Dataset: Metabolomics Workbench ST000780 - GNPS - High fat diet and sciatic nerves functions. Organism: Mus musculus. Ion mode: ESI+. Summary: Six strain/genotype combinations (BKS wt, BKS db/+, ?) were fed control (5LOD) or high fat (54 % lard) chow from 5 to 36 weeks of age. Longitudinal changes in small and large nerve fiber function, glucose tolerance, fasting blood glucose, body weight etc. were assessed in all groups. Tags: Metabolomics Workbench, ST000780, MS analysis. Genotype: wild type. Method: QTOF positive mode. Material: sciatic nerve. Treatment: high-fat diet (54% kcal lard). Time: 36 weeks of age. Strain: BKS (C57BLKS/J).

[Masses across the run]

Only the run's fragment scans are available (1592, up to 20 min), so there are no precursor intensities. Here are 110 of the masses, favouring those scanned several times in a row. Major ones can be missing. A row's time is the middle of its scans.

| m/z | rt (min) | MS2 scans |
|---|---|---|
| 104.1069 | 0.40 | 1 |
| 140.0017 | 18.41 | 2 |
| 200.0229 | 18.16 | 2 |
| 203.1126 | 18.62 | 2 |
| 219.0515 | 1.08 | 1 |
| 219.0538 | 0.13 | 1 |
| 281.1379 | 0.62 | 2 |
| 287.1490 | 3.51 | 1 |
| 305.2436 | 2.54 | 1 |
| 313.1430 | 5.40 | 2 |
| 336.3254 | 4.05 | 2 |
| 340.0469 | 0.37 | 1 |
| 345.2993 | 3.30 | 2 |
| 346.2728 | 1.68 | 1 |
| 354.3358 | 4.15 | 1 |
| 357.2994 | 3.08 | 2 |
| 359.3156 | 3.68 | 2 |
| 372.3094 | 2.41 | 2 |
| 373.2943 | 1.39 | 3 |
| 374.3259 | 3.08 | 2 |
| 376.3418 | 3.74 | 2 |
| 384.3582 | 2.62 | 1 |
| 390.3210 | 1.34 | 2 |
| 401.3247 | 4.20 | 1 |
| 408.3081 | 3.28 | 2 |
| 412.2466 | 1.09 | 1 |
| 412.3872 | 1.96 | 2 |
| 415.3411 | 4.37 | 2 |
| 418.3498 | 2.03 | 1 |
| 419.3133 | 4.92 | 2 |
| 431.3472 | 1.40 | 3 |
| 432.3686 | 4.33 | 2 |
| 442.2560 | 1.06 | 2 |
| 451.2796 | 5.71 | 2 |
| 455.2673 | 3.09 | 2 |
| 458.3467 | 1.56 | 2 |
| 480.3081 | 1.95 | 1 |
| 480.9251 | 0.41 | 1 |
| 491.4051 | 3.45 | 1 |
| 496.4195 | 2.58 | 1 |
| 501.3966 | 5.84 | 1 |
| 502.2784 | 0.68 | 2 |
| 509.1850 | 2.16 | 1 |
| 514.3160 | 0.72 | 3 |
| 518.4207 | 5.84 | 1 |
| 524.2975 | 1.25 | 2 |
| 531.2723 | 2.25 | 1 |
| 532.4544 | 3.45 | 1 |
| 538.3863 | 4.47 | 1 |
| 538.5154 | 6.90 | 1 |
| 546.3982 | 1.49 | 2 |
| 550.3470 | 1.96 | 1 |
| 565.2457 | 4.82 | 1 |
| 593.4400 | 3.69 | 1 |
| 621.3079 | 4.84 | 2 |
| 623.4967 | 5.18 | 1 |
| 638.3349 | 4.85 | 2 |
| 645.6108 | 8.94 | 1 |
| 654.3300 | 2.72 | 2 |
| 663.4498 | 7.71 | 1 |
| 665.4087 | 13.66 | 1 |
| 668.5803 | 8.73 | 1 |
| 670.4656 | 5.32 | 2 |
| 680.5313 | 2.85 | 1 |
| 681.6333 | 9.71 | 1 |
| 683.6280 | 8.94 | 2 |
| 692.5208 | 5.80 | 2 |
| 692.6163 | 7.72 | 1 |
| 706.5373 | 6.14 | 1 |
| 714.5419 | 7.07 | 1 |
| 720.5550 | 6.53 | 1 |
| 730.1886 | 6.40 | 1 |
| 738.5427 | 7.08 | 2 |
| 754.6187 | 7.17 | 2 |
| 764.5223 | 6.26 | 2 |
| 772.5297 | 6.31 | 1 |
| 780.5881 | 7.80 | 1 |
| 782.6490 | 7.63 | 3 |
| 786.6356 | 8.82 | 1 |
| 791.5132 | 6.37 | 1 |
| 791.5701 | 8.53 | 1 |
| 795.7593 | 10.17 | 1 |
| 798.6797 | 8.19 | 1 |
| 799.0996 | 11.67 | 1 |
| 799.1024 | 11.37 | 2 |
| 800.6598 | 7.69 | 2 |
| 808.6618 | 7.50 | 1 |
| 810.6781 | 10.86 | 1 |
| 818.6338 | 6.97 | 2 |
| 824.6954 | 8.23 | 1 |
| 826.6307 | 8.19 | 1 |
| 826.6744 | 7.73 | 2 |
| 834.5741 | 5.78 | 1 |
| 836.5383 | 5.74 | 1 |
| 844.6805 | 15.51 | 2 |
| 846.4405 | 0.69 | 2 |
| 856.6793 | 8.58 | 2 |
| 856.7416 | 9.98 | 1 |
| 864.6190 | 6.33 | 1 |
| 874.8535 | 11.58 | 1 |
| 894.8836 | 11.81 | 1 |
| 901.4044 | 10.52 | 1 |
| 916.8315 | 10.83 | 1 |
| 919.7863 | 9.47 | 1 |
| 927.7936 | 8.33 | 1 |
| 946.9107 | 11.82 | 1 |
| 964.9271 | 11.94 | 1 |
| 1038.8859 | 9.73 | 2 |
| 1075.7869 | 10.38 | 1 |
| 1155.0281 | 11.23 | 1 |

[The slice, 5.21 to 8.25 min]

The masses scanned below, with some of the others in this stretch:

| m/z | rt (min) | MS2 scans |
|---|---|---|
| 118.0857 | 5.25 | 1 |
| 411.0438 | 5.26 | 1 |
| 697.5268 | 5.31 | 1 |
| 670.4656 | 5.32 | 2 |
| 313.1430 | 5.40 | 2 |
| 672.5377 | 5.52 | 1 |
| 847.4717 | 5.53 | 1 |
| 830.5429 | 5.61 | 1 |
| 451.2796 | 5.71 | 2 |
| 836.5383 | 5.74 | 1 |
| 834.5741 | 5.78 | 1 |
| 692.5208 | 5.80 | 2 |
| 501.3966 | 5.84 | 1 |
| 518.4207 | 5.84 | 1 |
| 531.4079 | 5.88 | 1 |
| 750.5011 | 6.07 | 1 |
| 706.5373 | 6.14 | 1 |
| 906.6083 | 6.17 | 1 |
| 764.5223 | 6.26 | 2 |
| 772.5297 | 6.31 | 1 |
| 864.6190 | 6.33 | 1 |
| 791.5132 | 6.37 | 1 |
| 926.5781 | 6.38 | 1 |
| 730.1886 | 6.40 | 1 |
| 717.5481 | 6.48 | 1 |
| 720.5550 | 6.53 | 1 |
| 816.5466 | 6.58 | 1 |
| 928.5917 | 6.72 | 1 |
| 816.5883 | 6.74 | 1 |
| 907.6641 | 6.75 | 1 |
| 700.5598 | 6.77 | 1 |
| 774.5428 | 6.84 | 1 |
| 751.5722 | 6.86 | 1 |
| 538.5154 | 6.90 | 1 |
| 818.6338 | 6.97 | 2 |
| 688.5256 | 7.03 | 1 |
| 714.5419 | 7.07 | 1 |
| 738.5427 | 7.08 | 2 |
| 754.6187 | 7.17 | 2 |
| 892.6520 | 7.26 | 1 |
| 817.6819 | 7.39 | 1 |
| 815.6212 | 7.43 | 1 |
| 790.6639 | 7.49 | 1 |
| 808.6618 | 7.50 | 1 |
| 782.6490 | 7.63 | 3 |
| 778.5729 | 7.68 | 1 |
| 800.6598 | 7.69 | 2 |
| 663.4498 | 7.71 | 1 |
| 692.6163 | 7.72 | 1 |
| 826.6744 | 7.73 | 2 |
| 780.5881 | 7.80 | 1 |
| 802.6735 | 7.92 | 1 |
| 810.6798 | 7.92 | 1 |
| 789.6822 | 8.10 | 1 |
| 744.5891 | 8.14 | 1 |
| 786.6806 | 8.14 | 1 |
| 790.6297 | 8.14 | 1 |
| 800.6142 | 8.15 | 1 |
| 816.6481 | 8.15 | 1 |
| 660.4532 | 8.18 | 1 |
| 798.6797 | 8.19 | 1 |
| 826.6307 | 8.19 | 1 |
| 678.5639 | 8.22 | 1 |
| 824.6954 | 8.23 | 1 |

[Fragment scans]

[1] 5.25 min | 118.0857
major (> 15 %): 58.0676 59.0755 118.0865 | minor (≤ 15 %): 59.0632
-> Ion formula C5H12NO2+; adduct and structure open.

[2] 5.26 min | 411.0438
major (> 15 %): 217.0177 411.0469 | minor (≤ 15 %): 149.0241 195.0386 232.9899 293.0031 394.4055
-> Ranked ion formulas (unconfirmed): C12H16N2O12P+, score 0.14.

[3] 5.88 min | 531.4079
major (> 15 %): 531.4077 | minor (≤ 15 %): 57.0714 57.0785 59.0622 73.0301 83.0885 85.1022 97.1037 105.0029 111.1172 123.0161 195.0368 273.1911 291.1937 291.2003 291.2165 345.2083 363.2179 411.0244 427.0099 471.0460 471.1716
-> [M+H]+ of C30H58O5S; probably CCCCCCCCCCCCOC(=O)CCSCCC(=O)OCCCCCCC(O)CCCCC or a near isomer.

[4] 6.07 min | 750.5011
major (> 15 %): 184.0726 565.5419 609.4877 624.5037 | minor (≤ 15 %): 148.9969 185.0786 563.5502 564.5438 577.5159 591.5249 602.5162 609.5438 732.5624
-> Losses from the precursor: C2H8NO4P to 609.4877. Ranked ion formulas (unconfirmed): C40H74NNaO8P+, score 0.22.

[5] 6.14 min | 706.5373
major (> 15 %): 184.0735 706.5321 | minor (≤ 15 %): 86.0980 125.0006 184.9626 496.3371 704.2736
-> Fragments are those of a phosphatidylcholine. Mass fits PC 30:0, C38H76NO8P, as [M+H]+.
Peak assignments:
- m/z 706.5321 C38H77NO8P+ precursor
- m/z 184.0735 C5H15NO4P+
- m/z 125.0006 C2H6O4P+

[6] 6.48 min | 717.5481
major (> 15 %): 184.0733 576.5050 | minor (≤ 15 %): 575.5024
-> Ranked ion formulas (unconfirmed): C39H78N2O7P+, score 0.09.

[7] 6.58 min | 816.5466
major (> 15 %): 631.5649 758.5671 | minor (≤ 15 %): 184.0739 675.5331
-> Tentative composition C47H79NO8P+.

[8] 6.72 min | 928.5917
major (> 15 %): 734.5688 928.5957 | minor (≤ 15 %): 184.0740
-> A weak lead: SHexCer 42:2;O2, C48H91NO11S, [M+K]+. Another ion of the same compound would help confirm this. Estimated probability 0.51.

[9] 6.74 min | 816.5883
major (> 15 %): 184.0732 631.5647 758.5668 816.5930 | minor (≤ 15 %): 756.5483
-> Tentative composition C48H83NO7P+. Another ion of the same compound would help confirm this. Estimated probability 0.55.
Peak assignments:
- m/z 816.5930 C48H83NO7P+ precursor
- m/z 758.5668 C46H79O6P+•
- m/z 631.5647 C41H75O4+
- m/z 184.0732 C5H15NO4P+

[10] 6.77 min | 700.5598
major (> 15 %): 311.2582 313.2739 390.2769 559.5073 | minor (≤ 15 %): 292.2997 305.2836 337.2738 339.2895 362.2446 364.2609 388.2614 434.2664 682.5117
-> Ranked ion formulas (unconfirmed): C40H79NO6P+, score 0.38.

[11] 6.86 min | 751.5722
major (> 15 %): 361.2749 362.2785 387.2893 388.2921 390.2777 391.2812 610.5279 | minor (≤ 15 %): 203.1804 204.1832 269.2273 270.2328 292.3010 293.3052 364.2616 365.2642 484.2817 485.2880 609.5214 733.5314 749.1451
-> Tentative composition C42H80NaO9+. Another ion of the same compound would help confirm this. Estimated probability 0.56.
Peak assignments:
- m/z 391.2812 C22H40NaO4+
- m/z 390.2777 C24H38O4+•
- m/z 361.2749 C23H37O3+
- m/z 269.2273 C20H29+
- m/z 203.1804 C15H23+

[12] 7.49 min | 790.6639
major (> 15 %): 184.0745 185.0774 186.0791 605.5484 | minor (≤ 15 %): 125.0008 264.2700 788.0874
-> [M+H]+ of PC O-37:0, C45H92NO7P (rule-based lipid annotation).
Peak assignments:
- m/z 184.0745 C5H15NO4P+
- m/z 125.0008 C2H6O4P+

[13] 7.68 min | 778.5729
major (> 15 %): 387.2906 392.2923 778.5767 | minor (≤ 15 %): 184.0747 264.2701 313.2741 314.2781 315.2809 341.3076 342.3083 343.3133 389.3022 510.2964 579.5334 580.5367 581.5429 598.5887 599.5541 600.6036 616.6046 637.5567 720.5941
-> Ion formula C45H81NO7P+; adduct and structure open. Estimated probability 0.98. Likely class: Glycerophospholipids.
Peak assignments:
- m/z 778.5767 C45H81NO7P+ precursor
- m/z 637.5567 C43H73O3+
- m/z 616.6046 C41H78NO2+
- m/z 579.5334 C37H71O4+
- m/z 510.2964 C27H45NO6P+
- m/z 392.2923 C20H43NO4P+
- m/z 387.2906 C25H39O3+
- m/z 313.2741 C19H37O3+
- m/z 264.2701 C18H34N+
- m/z 184.0747 C5H15NO4P+

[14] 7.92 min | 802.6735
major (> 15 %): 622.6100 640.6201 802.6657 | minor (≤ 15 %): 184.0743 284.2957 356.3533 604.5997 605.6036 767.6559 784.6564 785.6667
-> Ion formula C46H92NO9+; adduct and structure open. Estimated probability 0.98. Likely class: Sphingolipids.
Peak assignments:
- m/z 640.6201 C44H80O2+•
- m/z 604.5997 C40H78NO2+
- m/z 356.3533 C22H46NO2+
- m/z 284.2957 C18H38NO+

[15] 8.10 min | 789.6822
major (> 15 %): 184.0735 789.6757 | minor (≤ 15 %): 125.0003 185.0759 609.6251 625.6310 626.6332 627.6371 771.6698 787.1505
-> SM 40:0;O2, C45H93N2O6P, [M+H]+; sphingomyelin by its class-specific fragments. Sum composition; the individual chains are not resolved.
Peak assignments:
- m/z 627.6371 C39H83N2O3+
- m/z 184.0735 C5H15NO4P+
- m/z 125.0003 C2H6O4P+

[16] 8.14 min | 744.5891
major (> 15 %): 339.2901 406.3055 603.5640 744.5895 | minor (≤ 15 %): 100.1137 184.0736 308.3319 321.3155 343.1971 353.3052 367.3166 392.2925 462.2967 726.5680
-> Ion formula C42H83NO7P+; adduct and structure open. Estimated probability 0.99. Likely class: Glycerophospholipids.
Peak assignments:
- m/z 744.5895 C42H83NO7P+ precursor
- m/z 462.2967 C23H45NO6P+
- m/z 392.2925 C20H43NO4P+
- m/z 353.3052 C22H41O3+
- m/z 339.2901 C21H39O3+
- m/z 321.3155 C22H41O+
- m/z 308.3319 C21H42N+
- m/z 184.0736 C5H15NO4P+

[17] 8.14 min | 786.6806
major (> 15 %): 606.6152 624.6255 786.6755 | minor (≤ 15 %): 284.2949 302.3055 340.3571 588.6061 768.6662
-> Tentative composition C46H92NO8+. Another ion of the same compound would help confirm this.

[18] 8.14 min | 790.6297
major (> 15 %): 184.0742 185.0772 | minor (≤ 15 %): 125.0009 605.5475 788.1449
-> Level 3: PC 36:0 | C44H88NO8P | [M+H]+.
Peak assignments:
- m/z 605.5475 C39H73O4+
- m/z 184.0742 C5H15NO4P+
- m/z 125.0009 C2H6O4P+

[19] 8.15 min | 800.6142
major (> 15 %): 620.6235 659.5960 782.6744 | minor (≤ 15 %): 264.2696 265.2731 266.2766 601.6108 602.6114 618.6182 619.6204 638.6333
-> phosphatidylethanolamine; PE 40:2; C45H86NO8P; [M+H]+.
Peak assignments:
- m/z 659.5960 C43H79O4+
- m/z 618.6182 C41H80NO2+
- m/z 264.2696 C18H34N+

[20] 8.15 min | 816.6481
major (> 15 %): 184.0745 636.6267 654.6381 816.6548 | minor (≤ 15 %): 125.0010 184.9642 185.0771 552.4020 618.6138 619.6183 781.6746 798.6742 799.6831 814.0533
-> phosphatidylcholine; PC 38:1; C46H90NO8P; [M+H]+.
Peak assignments:
- m/z 816.6548 C46H91NO8P+ precursor
- m/z 654.6381 C41H84NO4+
- m/z 636.6267 C41H82NO3+
- m/z 619.6183 C45H79+
- m/z 184.0745 C5H15NO4P+
- m/z 125.0010 C2H6O4P+

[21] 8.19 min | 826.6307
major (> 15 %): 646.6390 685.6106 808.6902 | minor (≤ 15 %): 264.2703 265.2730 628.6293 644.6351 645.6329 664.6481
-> Fragments are those of a phosphatidylethanolamine. Mass fits PE 42:3, C47H88NO8P, as [M+H]+.
Peak assignments:
- m/z 685.6106 C45H81O4+
- m/z 264.2703 C18H34N+

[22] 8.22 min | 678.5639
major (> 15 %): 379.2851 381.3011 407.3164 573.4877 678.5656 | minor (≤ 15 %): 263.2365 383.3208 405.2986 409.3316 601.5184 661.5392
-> Tentative composition C41H76NO6+.
Peak assignments:
- m/z 678.5656 C41H76NO6+ precursor
- m/z 661.5392 C41H73O6+
- m/z 601.5184 C39H69O4+
- m/z 573.4877 C37H65O4+
- m/z 409.3316 C25H45O4+
- m/z 407.3164 C25H43O4+
- m/z 381.3011 C23H41O4+
- m/z 379.2851 C23H39O4+
- m/z 263.2365 C18H31O+

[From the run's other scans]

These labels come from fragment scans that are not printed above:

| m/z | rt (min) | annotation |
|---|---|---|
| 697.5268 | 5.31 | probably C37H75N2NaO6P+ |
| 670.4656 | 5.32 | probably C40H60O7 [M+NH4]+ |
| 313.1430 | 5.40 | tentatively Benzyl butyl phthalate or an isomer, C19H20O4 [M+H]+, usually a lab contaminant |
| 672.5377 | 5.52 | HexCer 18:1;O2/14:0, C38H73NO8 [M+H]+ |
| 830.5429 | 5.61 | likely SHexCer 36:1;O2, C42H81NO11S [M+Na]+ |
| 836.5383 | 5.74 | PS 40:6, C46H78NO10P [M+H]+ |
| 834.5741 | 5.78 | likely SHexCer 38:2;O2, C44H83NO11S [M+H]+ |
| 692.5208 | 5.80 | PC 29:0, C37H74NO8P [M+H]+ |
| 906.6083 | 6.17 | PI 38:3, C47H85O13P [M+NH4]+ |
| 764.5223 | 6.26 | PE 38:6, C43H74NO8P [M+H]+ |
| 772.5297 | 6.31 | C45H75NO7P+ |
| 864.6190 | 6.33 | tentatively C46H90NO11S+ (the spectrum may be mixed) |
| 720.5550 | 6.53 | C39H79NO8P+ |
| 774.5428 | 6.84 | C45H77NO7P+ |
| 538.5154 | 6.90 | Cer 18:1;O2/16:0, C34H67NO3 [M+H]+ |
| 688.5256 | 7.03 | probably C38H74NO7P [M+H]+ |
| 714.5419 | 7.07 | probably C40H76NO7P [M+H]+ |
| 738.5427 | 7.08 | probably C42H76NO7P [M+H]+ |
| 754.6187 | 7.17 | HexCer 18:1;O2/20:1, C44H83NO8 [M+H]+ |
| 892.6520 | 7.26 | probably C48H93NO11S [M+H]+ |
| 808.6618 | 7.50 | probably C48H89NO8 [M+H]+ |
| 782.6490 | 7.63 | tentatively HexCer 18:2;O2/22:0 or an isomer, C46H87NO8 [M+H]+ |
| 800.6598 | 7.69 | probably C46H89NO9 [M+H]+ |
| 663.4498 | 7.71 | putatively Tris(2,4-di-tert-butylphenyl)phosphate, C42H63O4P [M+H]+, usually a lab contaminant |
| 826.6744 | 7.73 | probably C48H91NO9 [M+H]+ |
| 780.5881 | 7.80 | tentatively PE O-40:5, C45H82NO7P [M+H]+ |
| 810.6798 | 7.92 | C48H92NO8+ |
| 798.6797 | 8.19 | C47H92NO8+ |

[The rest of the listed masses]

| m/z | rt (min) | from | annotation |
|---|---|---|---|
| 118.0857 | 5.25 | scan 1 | probably C5H12NO2+ |
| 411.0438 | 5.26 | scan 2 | not assigned |
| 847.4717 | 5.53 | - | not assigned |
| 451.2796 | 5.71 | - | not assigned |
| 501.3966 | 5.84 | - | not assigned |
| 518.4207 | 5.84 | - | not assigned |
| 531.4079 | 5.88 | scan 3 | likely CCCCCCCCCCCCOC(=O)CCSCCC(=O)OCCCCCCC(O)CCCCC or an isomer, C30H58O5S [M+H]+, usually a lab contaminant |
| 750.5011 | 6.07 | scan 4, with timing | probably [M+2Na-H]+ of the molecule that gives 706.5373 (PC 30:0) |
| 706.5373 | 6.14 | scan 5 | PC 30:0, C38H76NO8P [M+H]+ |
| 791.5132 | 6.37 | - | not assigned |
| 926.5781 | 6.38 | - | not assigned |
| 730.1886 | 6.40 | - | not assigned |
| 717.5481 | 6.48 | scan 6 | not assigned |
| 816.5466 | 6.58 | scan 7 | tentatively C47H79NO8P+ |
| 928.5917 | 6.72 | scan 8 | tentatively SHexCer 42:2;O2, C48H91NO11S [M+K]+ |
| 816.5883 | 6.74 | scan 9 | tentatively C48H83NO7P+ |
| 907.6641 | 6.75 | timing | probably [M+NH4]+ of the molecule that gives 928.5917 (tentatively SHexCer 42:2;O2) |
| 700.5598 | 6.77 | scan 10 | not assigned |
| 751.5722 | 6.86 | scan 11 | tentatively C42H80NaO9+ |
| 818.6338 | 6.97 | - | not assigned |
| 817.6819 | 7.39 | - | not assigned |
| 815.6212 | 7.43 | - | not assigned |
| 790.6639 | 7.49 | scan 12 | PC O-37:0, C45H92NO7P [M+H]+ |
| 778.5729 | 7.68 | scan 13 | C45H81NO7P+ |
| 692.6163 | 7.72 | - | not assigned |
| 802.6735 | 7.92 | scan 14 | C46H92NO9+ |
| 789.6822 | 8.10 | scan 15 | SM 40:0;O2, C45H93N2O6P [M+H]+ |
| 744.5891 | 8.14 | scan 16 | C42H83NO7P+ |
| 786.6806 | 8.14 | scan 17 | tentatively C46H92NO8+ |
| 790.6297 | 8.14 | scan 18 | PC 36:0, C44H88NO8P [M+H]+ |
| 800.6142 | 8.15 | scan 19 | PE 40:2, C45H86NO8P [M+H]+ |
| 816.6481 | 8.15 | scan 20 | PC 38:1, C46H90NO8P [M+H]+ |
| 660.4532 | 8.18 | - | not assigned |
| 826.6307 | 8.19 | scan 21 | PE 42:3, C47H88NO8P [M+H]+ |
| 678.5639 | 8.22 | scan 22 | tentatively C41H76NO6+ |
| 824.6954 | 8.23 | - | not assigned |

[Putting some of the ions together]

- At 6.14 min, 2 masses probably come from one molecule, PC 30:0 (C38H76NO8P): 706.5373 [M+H]+ and 750.5011 [M+2Na-H]+.
- At 6.72 min, 2 masses probably come from one molecule, tentatively SHexCer 42:2;O2 (C48H91NO11S): 928.5917 [M+K]+ and 907.6641 [M+NH4]+.